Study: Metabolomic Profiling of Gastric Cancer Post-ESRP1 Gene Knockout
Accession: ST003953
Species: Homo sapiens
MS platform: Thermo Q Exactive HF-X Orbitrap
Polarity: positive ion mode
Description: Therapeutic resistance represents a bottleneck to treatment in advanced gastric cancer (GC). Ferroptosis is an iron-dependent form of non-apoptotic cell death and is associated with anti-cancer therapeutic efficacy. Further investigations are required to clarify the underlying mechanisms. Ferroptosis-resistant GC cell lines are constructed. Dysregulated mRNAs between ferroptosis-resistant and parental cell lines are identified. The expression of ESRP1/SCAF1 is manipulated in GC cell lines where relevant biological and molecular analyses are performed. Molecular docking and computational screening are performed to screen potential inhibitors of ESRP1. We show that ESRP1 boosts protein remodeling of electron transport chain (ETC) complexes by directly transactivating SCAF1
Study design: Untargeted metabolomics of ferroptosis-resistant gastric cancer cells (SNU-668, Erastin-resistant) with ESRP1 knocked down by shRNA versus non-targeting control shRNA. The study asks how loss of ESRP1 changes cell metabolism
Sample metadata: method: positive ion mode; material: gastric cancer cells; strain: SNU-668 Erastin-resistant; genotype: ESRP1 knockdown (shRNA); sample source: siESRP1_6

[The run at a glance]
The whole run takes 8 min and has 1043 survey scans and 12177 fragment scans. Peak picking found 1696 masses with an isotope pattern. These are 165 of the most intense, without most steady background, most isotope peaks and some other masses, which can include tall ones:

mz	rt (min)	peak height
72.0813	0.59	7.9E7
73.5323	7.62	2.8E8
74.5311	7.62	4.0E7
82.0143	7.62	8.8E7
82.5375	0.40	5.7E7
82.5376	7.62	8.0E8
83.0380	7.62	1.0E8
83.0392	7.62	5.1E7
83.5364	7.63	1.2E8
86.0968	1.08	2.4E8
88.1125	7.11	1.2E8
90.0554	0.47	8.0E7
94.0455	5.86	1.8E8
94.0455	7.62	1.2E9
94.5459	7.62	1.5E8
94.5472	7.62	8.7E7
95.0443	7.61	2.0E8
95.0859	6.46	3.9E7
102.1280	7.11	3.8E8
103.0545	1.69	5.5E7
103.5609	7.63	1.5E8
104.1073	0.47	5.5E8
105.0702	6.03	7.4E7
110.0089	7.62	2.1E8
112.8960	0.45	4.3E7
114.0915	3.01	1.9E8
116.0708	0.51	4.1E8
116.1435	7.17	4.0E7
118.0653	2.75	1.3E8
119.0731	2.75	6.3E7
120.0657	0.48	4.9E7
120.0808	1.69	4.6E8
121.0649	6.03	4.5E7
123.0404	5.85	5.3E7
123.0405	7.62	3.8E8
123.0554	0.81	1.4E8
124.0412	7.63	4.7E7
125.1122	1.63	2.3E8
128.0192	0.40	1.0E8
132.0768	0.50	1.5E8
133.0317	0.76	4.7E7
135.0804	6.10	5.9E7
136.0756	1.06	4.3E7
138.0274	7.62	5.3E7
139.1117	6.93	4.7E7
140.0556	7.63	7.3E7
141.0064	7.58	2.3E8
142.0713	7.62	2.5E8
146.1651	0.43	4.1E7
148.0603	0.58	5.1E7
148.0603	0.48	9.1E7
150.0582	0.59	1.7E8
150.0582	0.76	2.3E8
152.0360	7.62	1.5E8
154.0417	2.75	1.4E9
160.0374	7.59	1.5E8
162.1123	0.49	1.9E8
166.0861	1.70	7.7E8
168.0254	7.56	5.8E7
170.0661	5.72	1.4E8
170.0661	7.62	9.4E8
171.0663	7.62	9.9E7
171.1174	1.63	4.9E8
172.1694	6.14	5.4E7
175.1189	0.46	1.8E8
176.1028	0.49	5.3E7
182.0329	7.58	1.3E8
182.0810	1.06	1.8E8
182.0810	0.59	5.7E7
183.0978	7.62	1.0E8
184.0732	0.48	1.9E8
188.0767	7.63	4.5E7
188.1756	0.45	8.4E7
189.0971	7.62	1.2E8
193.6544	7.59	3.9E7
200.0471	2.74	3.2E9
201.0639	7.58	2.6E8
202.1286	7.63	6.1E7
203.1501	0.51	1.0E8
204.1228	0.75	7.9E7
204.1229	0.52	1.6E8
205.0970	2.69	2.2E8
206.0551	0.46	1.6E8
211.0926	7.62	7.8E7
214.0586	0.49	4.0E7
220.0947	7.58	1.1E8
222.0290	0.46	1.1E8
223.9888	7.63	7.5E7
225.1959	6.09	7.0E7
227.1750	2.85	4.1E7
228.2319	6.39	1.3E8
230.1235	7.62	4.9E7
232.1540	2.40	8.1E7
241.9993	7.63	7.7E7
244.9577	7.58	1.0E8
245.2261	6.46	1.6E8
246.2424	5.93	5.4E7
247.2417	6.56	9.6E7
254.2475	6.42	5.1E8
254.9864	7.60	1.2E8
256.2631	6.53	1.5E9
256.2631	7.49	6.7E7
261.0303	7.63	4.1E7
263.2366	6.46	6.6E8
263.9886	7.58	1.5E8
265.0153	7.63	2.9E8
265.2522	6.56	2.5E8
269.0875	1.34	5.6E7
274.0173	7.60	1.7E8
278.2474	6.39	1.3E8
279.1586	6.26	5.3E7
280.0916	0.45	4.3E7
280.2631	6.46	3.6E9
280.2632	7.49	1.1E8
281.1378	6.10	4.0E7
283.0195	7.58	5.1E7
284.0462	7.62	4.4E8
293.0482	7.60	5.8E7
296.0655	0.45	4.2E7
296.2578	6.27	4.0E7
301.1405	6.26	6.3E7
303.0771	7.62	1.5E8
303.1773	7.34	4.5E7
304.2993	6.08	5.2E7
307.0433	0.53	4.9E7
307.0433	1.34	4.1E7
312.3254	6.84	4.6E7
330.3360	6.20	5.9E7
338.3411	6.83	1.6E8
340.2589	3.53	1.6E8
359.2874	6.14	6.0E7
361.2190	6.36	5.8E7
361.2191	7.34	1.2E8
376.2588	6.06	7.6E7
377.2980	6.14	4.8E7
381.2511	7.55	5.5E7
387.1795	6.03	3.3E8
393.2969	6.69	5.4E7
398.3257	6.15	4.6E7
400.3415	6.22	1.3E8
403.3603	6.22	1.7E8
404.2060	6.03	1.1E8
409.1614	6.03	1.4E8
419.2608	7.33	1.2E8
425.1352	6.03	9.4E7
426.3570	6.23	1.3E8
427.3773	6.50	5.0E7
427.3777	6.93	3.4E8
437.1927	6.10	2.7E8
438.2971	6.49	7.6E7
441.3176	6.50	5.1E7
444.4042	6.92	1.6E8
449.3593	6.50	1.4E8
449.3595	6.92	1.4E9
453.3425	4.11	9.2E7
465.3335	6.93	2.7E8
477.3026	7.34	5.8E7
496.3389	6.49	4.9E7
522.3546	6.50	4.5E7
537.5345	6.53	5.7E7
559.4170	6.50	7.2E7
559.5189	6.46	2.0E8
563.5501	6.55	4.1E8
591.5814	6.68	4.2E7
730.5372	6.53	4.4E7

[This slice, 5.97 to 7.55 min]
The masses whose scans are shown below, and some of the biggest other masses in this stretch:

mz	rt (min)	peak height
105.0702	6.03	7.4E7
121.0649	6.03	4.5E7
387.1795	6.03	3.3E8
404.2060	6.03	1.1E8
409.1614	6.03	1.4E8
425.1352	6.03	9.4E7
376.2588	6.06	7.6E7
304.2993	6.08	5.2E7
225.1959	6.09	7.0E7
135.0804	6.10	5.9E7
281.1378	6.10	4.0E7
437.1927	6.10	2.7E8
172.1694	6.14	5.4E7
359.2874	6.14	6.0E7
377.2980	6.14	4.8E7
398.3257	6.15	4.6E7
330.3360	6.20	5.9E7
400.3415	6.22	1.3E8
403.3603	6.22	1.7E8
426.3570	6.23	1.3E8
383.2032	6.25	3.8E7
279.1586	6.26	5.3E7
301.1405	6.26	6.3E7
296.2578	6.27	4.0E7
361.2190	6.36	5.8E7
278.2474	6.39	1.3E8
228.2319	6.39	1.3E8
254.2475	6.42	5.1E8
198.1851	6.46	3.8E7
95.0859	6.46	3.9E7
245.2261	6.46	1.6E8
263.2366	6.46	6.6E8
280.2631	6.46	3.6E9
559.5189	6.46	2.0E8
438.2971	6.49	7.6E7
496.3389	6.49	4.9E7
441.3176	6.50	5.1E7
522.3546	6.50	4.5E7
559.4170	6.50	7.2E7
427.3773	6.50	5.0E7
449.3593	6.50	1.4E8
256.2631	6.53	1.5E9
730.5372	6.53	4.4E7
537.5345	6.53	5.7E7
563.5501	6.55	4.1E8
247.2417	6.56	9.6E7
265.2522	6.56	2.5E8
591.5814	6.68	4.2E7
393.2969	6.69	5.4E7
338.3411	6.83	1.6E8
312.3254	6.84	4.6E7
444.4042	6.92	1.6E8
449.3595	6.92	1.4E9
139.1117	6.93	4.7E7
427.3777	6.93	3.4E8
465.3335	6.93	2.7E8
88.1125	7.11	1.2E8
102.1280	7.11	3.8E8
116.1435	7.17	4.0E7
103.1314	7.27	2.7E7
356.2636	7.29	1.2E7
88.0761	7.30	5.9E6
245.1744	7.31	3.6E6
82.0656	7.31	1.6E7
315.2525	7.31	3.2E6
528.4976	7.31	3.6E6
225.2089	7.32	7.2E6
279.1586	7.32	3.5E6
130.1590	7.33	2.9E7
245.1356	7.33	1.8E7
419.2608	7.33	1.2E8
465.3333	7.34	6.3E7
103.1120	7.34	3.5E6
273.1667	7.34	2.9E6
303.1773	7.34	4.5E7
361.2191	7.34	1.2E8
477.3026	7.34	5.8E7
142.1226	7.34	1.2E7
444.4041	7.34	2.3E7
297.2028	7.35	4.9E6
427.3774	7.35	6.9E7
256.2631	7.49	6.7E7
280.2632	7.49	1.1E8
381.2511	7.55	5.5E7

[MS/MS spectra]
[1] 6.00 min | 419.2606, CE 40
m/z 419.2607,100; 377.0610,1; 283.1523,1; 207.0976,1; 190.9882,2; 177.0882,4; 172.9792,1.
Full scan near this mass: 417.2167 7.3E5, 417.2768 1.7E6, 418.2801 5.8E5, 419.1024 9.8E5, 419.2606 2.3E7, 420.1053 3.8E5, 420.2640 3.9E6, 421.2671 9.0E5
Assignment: The ion is C19H40NaO8+. Another ion of the same compound would help confirm this.

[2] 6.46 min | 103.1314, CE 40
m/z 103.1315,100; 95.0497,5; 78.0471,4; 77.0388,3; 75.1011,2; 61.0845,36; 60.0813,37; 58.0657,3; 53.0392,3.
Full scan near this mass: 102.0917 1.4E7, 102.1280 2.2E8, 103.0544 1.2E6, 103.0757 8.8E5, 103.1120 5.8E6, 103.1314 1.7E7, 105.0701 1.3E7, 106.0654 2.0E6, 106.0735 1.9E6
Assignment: Mass differences fit C3H6 to 61.0845. No confident formula. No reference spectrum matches.

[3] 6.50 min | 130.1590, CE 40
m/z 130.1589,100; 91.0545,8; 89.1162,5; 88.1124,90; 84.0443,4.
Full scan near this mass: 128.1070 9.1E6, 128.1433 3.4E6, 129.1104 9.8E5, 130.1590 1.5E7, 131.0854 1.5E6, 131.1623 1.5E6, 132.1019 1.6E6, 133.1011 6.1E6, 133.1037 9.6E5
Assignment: The ion is C8H20N+. Confidence 1.00.
Fragment ions: 130.1589 = precursor | 88.1124 = C5H14N+ loss of C3H6

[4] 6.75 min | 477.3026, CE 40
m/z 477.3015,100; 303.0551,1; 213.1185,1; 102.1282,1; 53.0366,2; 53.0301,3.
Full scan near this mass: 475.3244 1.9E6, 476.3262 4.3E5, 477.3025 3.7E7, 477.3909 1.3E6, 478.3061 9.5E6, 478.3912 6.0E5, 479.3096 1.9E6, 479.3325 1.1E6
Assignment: The ion is C22H46NaO9+. Another ion of the same compound would help confirm this.

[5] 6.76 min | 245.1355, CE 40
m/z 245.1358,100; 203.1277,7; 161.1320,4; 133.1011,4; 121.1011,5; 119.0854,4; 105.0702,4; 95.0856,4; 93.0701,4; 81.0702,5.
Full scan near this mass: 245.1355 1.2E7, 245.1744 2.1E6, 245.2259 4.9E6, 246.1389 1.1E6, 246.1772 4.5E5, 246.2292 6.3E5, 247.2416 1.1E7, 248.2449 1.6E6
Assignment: By mass alone: 133.1011 C10H13+, 121.1011 C9H13+, 119.0854 C9H11+, 105.0702 C8H9+, 95.0856 C7H11+, 93.0701 C7H9+, 81.0702 C6H9+. Formula candidates: C10H22NaO5+, score 0.29. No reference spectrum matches.

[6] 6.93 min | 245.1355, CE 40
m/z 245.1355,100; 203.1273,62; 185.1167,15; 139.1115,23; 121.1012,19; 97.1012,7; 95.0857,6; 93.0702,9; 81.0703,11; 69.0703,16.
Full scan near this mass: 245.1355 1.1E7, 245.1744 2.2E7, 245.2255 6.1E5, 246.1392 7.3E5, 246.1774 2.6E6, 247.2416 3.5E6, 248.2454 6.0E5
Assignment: By mass alone: 121.1012 C9H13+, 95.0857 C7H11+, 93.0702 C7H9+, 81.0703 C6H9+, 69.0703 C5H9+. No confident formula. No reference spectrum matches. The spectrum may be mixed.

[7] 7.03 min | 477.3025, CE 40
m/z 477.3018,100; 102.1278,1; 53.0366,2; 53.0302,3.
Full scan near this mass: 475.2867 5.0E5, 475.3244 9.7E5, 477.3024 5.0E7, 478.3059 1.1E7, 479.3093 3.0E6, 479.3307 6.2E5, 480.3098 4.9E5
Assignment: The ion is C22H46NaO9+. Another ion of the same compound would help confirm this.

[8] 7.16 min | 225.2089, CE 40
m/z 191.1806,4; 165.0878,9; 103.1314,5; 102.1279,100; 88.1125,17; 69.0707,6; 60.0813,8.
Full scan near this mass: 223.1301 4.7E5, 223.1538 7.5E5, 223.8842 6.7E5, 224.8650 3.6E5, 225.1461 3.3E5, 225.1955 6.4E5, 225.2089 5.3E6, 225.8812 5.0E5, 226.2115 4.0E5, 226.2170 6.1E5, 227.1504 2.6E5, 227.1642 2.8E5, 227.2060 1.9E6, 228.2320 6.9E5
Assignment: By mass alone: 102.1279 C6H16N+, 88.1125 C5H14N+, 60.0813 C3H10N+. No confident formula. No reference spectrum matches.

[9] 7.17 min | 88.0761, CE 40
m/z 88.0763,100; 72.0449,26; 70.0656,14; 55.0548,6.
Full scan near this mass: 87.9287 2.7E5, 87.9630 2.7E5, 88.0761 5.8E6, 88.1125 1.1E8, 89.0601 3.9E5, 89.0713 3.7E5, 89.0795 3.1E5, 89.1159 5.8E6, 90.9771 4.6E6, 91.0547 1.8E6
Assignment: C4H10NO+; most likely C4H9NO as [M+H]+. No structure assigned. Confidence 0.74. The spectrum may be mixed.
Fragment ions: 88.0763 = precursor | 72.0449 = C3H6NO+ loss of CH4 | 70.0656 = C4H8N+ loss of H2O
Possible structures for C4H9NO [M+H]+ (probability): Dimethylacetamide, CC(=O)N(C)C: 34% | Butyramide, CCCC(N)=O: 14% | Isobutyramide, CC(C)C(N)=O: 11% | 3-aminobut-3-en-1-ol, C=C(N)CCO: 4% | 3-iminobutan-1-ol, CC(=N)CCO: 4% | not listed: 33%

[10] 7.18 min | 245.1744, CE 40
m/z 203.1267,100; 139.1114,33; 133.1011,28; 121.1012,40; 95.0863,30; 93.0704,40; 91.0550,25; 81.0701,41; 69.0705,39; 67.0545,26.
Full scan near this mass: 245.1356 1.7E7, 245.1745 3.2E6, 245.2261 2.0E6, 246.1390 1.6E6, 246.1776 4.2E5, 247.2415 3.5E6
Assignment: C13H25O4+; most likely C13H24O4 as [M+H]+. No structure assigned. Confidence 0.93. The spectrum may be mixed.
Fragment ions: 139.1114 = C9H15O+ | 133.1011 = C10H13+ | 121.1012 = C9H13+ | 95.0863 = C7H11+ | 93.0704 = C7H9+ | 91.0550 = C7H7+ | 81.0701 = C6H9+ | 69.0705 = C5H9+ | 67.0545 = C5H7+

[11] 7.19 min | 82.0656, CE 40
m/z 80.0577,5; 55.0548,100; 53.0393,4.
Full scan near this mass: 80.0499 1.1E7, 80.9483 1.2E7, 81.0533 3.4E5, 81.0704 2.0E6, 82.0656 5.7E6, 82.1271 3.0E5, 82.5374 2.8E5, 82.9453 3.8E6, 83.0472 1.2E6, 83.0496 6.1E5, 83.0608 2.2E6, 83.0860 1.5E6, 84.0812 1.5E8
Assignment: Best ion formula, uncertain: C5H8N+. Confidence 0.64.
Fragment ions: 55.0548 = C4H7+ loss of HCN | 53.0393 = C4H5+ loss of CH3N

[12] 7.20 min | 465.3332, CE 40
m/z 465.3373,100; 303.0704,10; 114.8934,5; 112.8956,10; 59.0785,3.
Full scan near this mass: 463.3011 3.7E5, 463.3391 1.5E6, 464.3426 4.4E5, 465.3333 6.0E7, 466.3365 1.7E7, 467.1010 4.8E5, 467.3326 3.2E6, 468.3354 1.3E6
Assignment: The ion is C26H50KO4+. Another ion of the same compound would help confirm this.

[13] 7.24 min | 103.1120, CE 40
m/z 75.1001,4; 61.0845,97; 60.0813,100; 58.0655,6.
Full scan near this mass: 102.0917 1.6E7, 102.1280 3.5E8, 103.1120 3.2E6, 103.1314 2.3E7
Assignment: By mass alone: 60.0813 C3H10N+, 58.0655 C3H8N+. No confident formula. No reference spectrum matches. The spectrum may be mixed.

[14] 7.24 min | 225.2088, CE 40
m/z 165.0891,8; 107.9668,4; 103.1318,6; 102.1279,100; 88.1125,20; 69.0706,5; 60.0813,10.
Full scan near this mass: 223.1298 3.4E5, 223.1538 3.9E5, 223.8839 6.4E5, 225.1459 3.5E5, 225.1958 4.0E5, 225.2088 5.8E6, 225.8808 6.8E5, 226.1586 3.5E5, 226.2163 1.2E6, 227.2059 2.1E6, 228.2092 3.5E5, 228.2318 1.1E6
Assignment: By mass alone: 102.1279 C6H16N+, 88.1125 C5H14N+, 60.0813 C3H10N+. No confident formula. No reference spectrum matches.

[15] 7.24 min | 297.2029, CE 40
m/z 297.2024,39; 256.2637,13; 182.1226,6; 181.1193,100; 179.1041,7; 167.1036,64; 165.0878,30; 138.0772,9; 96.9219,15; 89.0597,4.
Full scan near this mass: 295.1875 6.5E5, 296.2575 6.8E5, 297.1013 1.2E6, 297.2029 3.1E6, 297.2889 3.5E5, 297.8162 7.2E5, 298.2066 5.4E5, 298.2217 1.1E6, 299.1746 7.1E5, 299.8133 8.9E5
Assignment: By mass alone: 138.0772 C5H8N5+. Formula candidates: C13H25N6O2+, score 0.38. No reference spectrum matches.

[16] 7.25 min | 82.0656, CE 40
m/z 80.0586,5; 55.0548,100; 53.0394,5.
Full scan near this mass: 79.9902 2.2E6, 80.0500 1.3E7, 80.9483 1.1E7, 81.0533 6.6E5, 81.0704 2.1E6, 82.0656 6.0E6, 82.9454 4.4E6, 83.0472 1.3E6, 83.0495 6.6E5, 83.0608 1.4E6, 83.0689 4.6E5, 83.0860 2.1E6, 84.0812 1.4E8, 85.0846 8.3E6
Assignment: Best ion formula, uncertain: C5H8N+. Confidence 0.64.
Fragment ions: 55.0548 = C4H7+ loss of HCN | 53.0394 = C4H5+ loss of CH3N

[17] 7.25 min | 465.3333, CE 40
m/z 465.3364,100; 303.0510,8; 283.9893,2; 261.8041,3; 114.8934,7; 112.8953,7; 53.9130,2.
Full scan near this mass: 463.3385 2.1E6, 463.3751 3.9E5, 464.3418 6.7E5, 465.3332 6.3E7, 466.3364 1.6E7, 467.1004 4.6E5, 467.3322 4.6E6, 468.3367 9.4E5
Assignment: The ion is C26H50KO4+. Another ion of the same compound would help confirm this.

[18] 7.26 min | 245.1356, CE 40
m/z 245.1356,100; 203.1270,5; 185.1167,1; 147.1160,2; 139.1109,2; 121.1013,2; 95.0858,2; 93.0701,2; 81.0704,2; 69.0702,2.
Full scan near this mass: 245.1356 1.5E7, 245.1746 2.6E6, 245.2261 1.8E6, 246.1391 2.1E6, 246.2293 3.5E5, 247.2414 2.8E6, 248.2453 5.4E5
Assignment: By mass alone: 121.1013 C9H13+, 95.0858 C7H11+, 93.0701 C7H9+, 81.0704 C6H9+, 69.0702 C5H9+. No confident formula. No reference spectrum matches.

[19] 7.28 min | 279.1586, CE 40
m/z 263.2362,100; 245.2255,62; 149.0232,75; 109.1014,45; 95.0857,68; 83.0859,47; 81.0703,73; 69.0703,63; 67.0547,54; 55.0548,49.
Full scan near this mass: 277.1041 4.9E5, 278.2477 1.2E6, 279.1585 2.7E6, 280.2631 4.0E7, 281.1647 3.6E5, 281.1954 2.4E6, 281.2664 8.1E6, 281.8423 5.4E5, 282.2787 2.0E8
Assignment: C16H23O4+; most likely C16H22O4 as [M+H]+. No structure assigned. Confidence 0.98.
Fragment ions: 149.0232 = C8H5O3+ | 109.1014 = C8H13+ | 95.0857 = C7H11+ | 83.0859 = C6H11+ | 81.0703 = C6H9+ | 69.0703 = C5H9+ | 67.0547 = C5H7+ | 55.0548 = C4H7+

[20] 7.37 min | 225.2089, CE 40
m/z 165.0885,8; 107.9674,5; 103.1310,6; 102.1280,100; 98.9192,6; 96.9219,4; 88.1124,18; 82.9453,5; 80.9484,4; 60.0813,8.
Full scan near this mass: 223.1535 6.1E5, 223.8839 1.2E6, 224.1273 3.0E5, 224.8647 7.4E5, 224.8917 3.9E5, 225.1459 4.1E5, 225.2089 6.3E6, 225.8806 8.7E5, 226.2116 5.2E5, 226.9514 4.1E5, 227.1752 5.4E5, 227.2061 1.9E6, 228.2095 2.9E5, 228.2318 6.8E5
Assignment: By mass alone: 102.1280 C6H16N+, 88.1124 C5H14N+, 60.0813 C3H10N+. No confident formula. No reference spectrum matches.

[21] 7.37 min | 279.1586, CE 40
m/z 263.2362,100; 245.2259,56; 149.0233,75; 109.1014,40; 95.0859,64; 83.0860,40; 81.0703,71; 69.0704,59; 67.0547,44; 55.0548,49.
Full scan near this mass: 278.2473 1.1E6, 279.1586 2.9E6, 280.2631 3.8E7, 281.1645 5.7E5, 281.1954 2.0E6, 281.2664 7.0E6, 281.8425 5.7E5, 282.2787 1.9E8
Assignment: C16H23O4+; most likely C16H22O4 as [M+H]+. No structure assigned. Confidence 0.98.
Fragment ions: 149.0233 = C8H5O3+ | 109.1014 = C8H13+ | 95.0859 = C7H11+ | 83.0860 = C6H11+ | 81.0703 = C6H9+ | 69.0704 = C5H9+ | 67.0547 = C5H7+ | 55.0548 = C4H7+

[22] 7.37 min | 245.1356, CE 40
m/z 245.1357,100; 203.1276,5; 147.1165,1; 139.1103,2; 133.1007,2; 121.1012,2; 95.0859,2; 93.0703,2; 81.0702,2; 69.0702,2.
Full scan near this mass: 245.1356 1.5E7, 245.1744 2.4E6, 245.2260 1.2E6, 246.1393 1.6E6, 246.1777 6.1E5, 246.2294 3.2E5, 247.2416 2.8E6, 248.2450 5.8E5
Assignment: By mass alone: 147.1165 C11H15+, 121.1012 C9H13+, 95.0859 C7H11+, 93.0703 C7H9+, 81.0702 C6H9+, 69.0702 C5H9+. Formula candidates: C10H22NaO5+, score 0.19. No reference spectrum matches.

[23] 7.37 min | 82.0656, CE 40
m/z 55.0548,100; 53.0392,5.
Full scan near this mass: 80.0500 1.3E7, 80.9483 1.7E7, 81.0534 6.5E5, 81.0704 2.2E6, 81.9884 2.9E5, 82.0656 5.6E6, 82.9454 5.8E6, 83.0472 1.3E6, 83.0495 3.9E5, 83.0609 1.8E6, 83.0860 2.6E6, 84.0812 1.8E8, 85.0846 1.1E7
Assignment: Best ion formula, uncertain: C5H8N+. Confidence 0.64.
Fragment ions: 55.0548 = C4H7+ loss of HCN | 53.0392 = C4H5+ loss of CH3N

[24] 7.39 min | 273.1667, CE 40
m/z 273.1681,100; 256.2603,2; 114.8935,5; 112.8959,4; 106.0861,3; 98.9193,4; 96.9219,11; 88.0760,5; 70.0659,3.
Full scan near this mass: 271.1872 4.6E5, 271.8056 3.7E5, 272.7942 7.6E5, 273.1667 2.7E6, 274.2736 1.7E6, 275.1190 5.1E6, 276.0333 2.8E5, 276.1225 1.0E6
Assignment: By mass alone: 106.0861 C4H12NO2+. No confident formula. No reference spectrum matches.

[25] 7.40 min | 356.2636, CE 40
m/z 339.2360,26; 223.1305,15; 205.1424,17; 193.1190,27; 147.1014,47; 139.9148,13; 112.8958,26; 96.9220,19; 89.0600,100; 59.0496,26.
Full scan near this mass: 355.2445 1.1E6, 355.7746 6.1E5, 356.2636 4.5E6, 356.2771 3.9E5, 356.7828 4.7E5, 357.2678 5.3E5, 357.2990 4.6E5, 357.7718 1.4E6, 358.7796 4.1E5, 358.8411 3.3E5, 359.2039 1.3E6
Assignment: C16H38NO7+; most likely C16H34O7 as [M+NH4]+. No structure assigned.

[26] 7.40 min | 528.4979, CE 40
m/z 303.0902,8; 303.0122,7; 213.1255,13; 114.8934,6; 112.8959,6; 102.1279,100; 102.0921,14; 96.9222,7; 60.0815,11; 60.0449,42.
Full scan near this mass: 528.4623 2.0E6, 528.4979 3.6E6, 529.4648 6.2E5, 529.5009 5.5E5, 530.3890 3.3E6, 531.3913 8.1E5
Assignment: By mass alone: 102.1279 C6H16N+, 60.0449 C2H6NO+. Formula candidates: C32H66NO4+, score 0.82. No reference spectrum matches.

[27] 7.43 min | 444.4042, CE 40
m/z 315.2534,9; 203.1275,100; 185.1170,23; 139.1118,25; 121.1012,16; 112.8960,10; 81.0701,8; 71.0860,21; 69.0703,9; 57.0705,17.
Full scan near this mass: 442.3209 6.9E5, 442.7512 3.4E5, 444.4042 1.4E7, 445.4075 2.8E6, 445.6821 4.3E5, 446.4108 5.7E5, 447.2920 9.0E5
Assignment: The ion is C26H54NO4+. Confidence 1.00. Class: Fatty Acyls.
Fragment ions: 315.2534 = C18H35O4+ | 203.1275 = C10H19O4+ | 185.1170 = C10H17O3+ | 139.1118 = C9H15O+ | 121.1012 = C9H13+ | 81.0701 = C6H9+ | 71.0860 = C5H11+ | 69.0703 = C5H9+ | 57.0705 = C4H9+

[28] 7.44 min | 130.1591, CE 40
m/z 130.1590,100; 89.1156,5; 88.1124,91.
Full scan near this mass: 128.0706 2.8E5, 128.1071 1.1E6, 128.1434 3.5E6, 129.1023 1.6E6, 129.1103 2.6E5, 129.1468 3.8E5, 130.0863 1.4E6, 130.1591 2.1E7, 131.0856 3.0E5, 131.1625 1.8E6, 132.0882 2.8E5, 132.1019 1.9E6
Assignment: The ion is C8H20N+. Confidence 1.00. Class: Organonitrogen compounds.
Fragment ions: 130.1590 = precursor | 88.1124 = C5H14N+ loss of C3H6

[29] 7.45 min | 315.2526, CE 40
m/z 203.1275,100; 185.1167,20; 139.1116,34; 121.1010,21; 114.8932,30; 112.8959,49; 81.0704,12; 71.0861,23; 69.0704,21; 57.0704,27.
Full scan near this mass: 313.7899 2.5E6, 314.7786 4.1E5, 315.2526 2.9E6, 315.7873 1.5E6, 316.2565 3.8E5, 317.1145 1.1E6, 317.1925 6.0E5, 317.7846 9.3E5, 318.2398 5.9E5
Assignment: C18H35O4+; most likely C18H34O4 as [M+H]+. No structure assigned. Confidence 0.99.
Fragment ions: 203.1275 = C10H19O4+ | 185.1167 = C10H17O3+ | 139.1116 = C9H15O+ | 121.1010 = C9H13+ | 81.0704 = C6H9+ | 71.0861 = C5H11+ | 69.0704 = C5H9+ | 57.0704 = C4H9+
Possible structures for C18H34O4 [M+H]+ (probability): 10-(2-ethylhexoxy)-10-oxodecanoic acid, CCCCC(CC)COC(=O)CCCCCCCCC(=O)O: 13% | Dibutyl sebacate, CCCCOC(=O)CCCCCCCCC(=O)OCCCC: 10% | 10-octoxy-10-oxodecanoic acid, CCCCCCCCOC(=O)CCCCCCCCC(=O)O: 5% | not listed: 72%

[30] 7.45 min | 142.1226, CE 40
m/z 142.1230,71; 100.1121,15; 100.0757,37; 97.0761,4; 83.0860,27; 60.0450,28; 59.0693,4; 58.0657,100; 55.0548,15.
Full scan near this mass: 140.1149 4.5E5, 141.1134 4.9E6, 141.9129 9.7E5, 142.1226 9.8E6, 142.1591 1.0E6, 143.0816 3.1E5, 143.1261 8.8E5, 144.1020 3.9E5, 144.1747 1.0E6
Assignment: The ion is C8H16NO+. Confidence 0.99.
Fragment ions: 142.1230 = precursor | 100.1121 = C6H14N+ loss of C2H2O | 100.0757 = C5H10NO+ loss of C3H6 | 83.0860 = C6H11+ loss of C2H5NO | 60.0450 = C2H6NO+ loss of C6H10 | 58.0657 = C3H8N+ loss of C5H8O | 55.0548 = C4H7+ loss of C4H9NO

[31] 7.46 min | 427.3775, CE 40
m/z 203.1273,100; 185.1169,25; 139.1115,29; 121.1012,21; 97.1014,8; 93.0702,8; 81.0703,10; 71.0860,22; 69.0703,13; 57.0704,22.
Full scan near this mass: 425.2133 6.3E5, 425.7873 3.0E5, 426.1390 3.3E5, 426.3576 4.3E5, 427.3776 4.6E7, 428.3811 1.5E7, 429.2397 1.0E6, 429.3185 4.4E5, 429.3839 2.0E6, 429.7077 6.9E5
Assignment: C26H51O4+; most likely C26H50O4 as [M+H]+. No structure assigned. Confidence 0.99. Class: Fatty Acyls.
Fragment ions: 203.1273 = C10H19O4+ | 185.1169 = C10H17O3+ | 139.1115 = C9H15O+ | 121.1012 = C9H13+ | 97.1014 = C7H13+ | 93.0702 = C7H9+ | 81.0703 = C6H9+ | 71.0860 = C5H11+ | 69.0703 = C5H9+ | 57.0704 = C4H9+
Possible structures for C26H50O4 [M+H]+ (probability): bis (2ethylhexyl) sebacate, CCCCC(CC)COC(=O)CCCCCCCCC(=O)OCC(CC)CCCC: 11% | Dioctyl sebacate, CCCCCCCCOC(=O)CCCCCCCCC(=O)OCCCCCCCC: 8% | not listed: 81%

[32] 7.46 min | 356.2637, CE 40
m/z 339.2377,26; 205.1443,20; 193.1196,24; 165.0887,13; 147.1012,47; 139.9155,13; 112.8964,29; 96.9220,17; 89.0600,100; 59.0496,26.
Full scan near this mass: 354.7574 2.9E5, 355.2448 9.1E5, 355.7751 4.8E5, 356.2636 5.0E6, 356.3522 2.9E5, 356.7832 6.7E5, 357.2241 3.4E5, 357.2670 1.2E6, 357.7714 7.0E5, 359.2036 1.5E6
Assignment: C16H38NO7+; most likely C16H34O7 as [M+NH4]+. No structure assigned. Confidence 0.96.
Fragment ions: 339.2377 = C16H35O7+ loss of NH3 | 147.1012 = C7H15O3+ | 89.0600 = C4H9O2+ | 59.0496 = C3H7O+
Possible structures for C16H34O7 [M+NH4]+ (probability): CC(O)COC(C)COC(C)COC(C)COCCOCCO: 15% | OCCCOCCCOCCCOCCCOCCOCCO (in silico): 4% | not listed: 81%

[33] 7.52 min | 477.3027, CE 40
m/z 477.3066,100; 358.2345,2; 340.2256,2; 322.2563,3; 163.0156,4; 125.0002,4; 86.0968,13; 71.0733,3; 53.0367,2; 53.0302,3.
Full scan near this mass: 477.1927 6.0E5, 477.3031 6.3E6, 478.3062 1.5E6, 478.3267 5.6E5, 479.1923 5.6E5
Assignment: By mass alone: 86.0968 C5H12N+. No confident formula. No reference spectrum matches.

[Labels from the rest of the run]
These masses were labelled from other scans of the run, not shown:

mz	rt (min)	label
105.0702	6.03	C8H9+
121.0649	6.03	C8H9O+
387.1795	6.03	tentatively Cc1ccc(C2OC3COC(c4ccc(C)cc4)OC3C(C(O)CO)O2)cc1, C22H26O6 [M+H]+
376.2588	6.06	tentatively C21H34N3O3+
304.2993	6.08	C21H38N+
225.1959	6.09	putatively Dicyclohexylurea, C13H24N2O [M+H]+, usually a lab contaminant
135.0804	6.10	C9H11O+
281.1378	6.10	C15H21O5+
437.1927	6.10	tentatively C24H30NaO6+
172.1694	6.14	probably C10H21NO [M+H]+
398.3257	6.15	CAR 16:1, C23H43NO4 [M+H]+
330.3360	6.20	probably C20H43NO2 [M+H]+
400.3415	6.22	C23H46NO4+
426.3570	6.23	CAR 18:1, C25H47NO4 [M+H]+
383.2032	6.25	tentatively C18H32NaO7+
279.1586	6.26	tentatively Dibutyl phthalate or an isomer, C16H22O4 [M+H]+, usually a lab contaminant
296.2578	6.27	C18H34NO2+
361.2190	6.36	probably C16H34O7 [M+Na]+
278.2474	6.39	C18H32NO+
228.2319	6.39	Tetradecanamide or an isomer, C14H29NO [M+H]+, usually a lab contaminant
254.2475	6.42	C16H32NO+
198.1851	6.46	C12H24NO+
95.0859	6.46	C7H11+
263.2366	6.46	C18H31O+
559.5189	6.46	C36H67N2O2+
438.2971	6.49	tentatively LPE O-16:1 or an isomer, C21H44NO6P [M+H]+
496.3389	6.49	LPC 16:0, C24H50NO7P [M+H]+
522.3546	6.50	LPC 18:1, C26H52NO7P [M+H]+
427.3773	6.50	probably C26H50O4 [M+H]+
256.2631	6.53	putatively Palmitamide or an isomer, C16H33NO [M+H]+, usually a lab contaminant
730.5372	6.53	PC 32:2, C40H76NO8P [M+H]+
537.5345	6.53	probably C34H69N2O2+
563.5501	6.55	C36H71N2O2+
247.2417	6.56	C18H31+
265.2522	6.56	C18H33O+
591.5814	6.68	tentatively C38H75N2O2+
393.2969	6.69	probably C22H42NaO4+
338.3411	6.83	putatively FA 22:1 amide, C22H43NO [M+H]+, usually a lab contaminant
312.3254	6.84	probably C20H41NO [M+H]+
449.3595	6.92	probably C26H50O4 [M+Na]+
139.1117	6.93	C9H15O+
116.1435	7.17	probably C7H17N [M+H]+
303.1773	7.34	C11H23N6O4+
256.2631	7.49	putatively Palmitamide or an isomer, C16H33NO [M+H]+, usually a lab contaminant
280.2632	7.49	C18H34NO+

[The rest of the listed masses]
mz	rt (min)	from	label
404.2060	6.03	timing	probably [M+NH4]+ of the molecule that gives 387.1795 (C22H26O6)
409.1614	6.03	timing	probably [M+Na]+ of the molecule that gives 387.1795 (C22H26O6)
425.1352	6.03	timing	probably [M+K]+ of the molecule that gives 387.1795 (C22H26O6)
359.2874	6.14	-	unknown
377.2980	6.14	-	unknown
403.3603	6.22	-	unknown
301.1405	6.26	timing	probably [M+Na]+ of the molecule that gives 279.1586 (tentatively Dibutyl phthalate or an isomer), usually a lab contaminant
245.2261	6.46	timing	probably [M+H-H2O]+ of the molecule that gives 263.2366 (C18H30O)
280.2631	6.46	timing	probably [M+NH4]+ of the molecule that gives 263.2366 (C18H30O)
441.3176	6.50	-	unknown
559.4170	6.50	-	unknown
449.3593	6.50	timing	probably [M+Na]+ of the molecule that gives 427.3773 (C26H50O4)
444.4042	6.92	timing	probably [M+NH4]+ of the molecule that gives 449.3595 (C26H50O4)
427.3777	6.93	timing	probably [M+H]+ of the molecule that gives 449.3595 (C26H50O4)
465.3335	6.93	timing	probably [M+K]+ of the molecule that gives 449.3595 (C26H50O4)
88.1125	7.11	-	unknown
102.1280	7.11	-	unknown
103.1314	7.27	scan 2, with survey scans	probably an isotope peak of 102.1280
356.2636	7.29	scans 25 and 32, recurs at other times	probably C16H34O7 [M+NH4]+ (perhaps background, or a peak's tail)
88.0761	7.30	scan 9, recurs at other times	probably C4H9NO [M+H]+ (the spectrum may be mixed) (perhaps background, or a peak's tail)
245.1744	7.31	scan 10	probably C13H24O4 [M+H]+ (the spectrum may be mixed)
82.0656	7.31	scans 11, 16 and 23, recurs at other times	tentatively C5H8N+ (perhaps background, or a peak's tail)
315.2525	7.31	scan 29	probably C18H34O4 [M+H]+
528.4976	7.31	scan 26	unknown
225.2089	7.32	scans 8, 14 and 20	unknown
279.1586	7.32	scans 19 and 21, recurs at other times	probably C16H22O4 [M+H]+ (perhaps background, or a peak's tail)
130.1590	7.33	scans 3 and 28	C8H20N+
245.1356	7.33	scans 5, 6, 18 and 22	unknown
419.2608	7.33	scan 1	probably C19H40NaO8+
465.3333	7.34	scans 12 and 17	probably C26H50KO4+
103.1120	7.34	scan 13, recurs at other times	unknown (perhaps background, or a peak's tail)
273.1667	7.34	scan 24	unknown
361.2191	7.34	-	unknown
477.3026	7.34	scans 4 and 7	probably C22H46NaO9+
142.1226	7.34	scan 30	C8H16NO+
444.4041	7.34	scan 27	C26H54NO4+
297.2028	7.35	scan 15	unknown
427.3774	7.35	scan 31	probably C26H50O4 [M+H]+
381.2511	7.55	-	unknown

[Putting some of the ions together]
- At 6.03 min, 4 masses probably come from one molecule, tentatively Cc1ccc(C2OC3COC(c4ccc(C)cc4)OC3C(C(O)CO)O2)cc1 (C22H26O6): 387.1795 [M+H]+, 409.1614 [M+Na]+, 404.2060 [M+NH4]+ and 425.1352 [M+K]+.
- At 6.26 min, 2 masses probably come from one molecule, tentatively Dibutyl phthalate or an isomer (C16H22O4), usually a lab contaminant: 279.1586 [M+H]+ and 301.1405 [M+Na]+.
- At 6.46 min, 3 masses probably come from one molecule, C18H30O: 263.2366 [M+H]+, 280.2631 [M+NH4]+ and 245.2261 [M+H-H2O]+.
- At 6.50 min, 2 masses probably come from one molecule, C26H50O4: 427.3773 [M+H]+ and 449.3593 [M+Na]+.
- At 6.92 min, 4 masses probably come from one molecule, C26H50O4: 449.3595 [M+Na]+, 427.3777 [M+H]+, 444.4042 [M+NH4]+ and 465.3335 [M+K]+.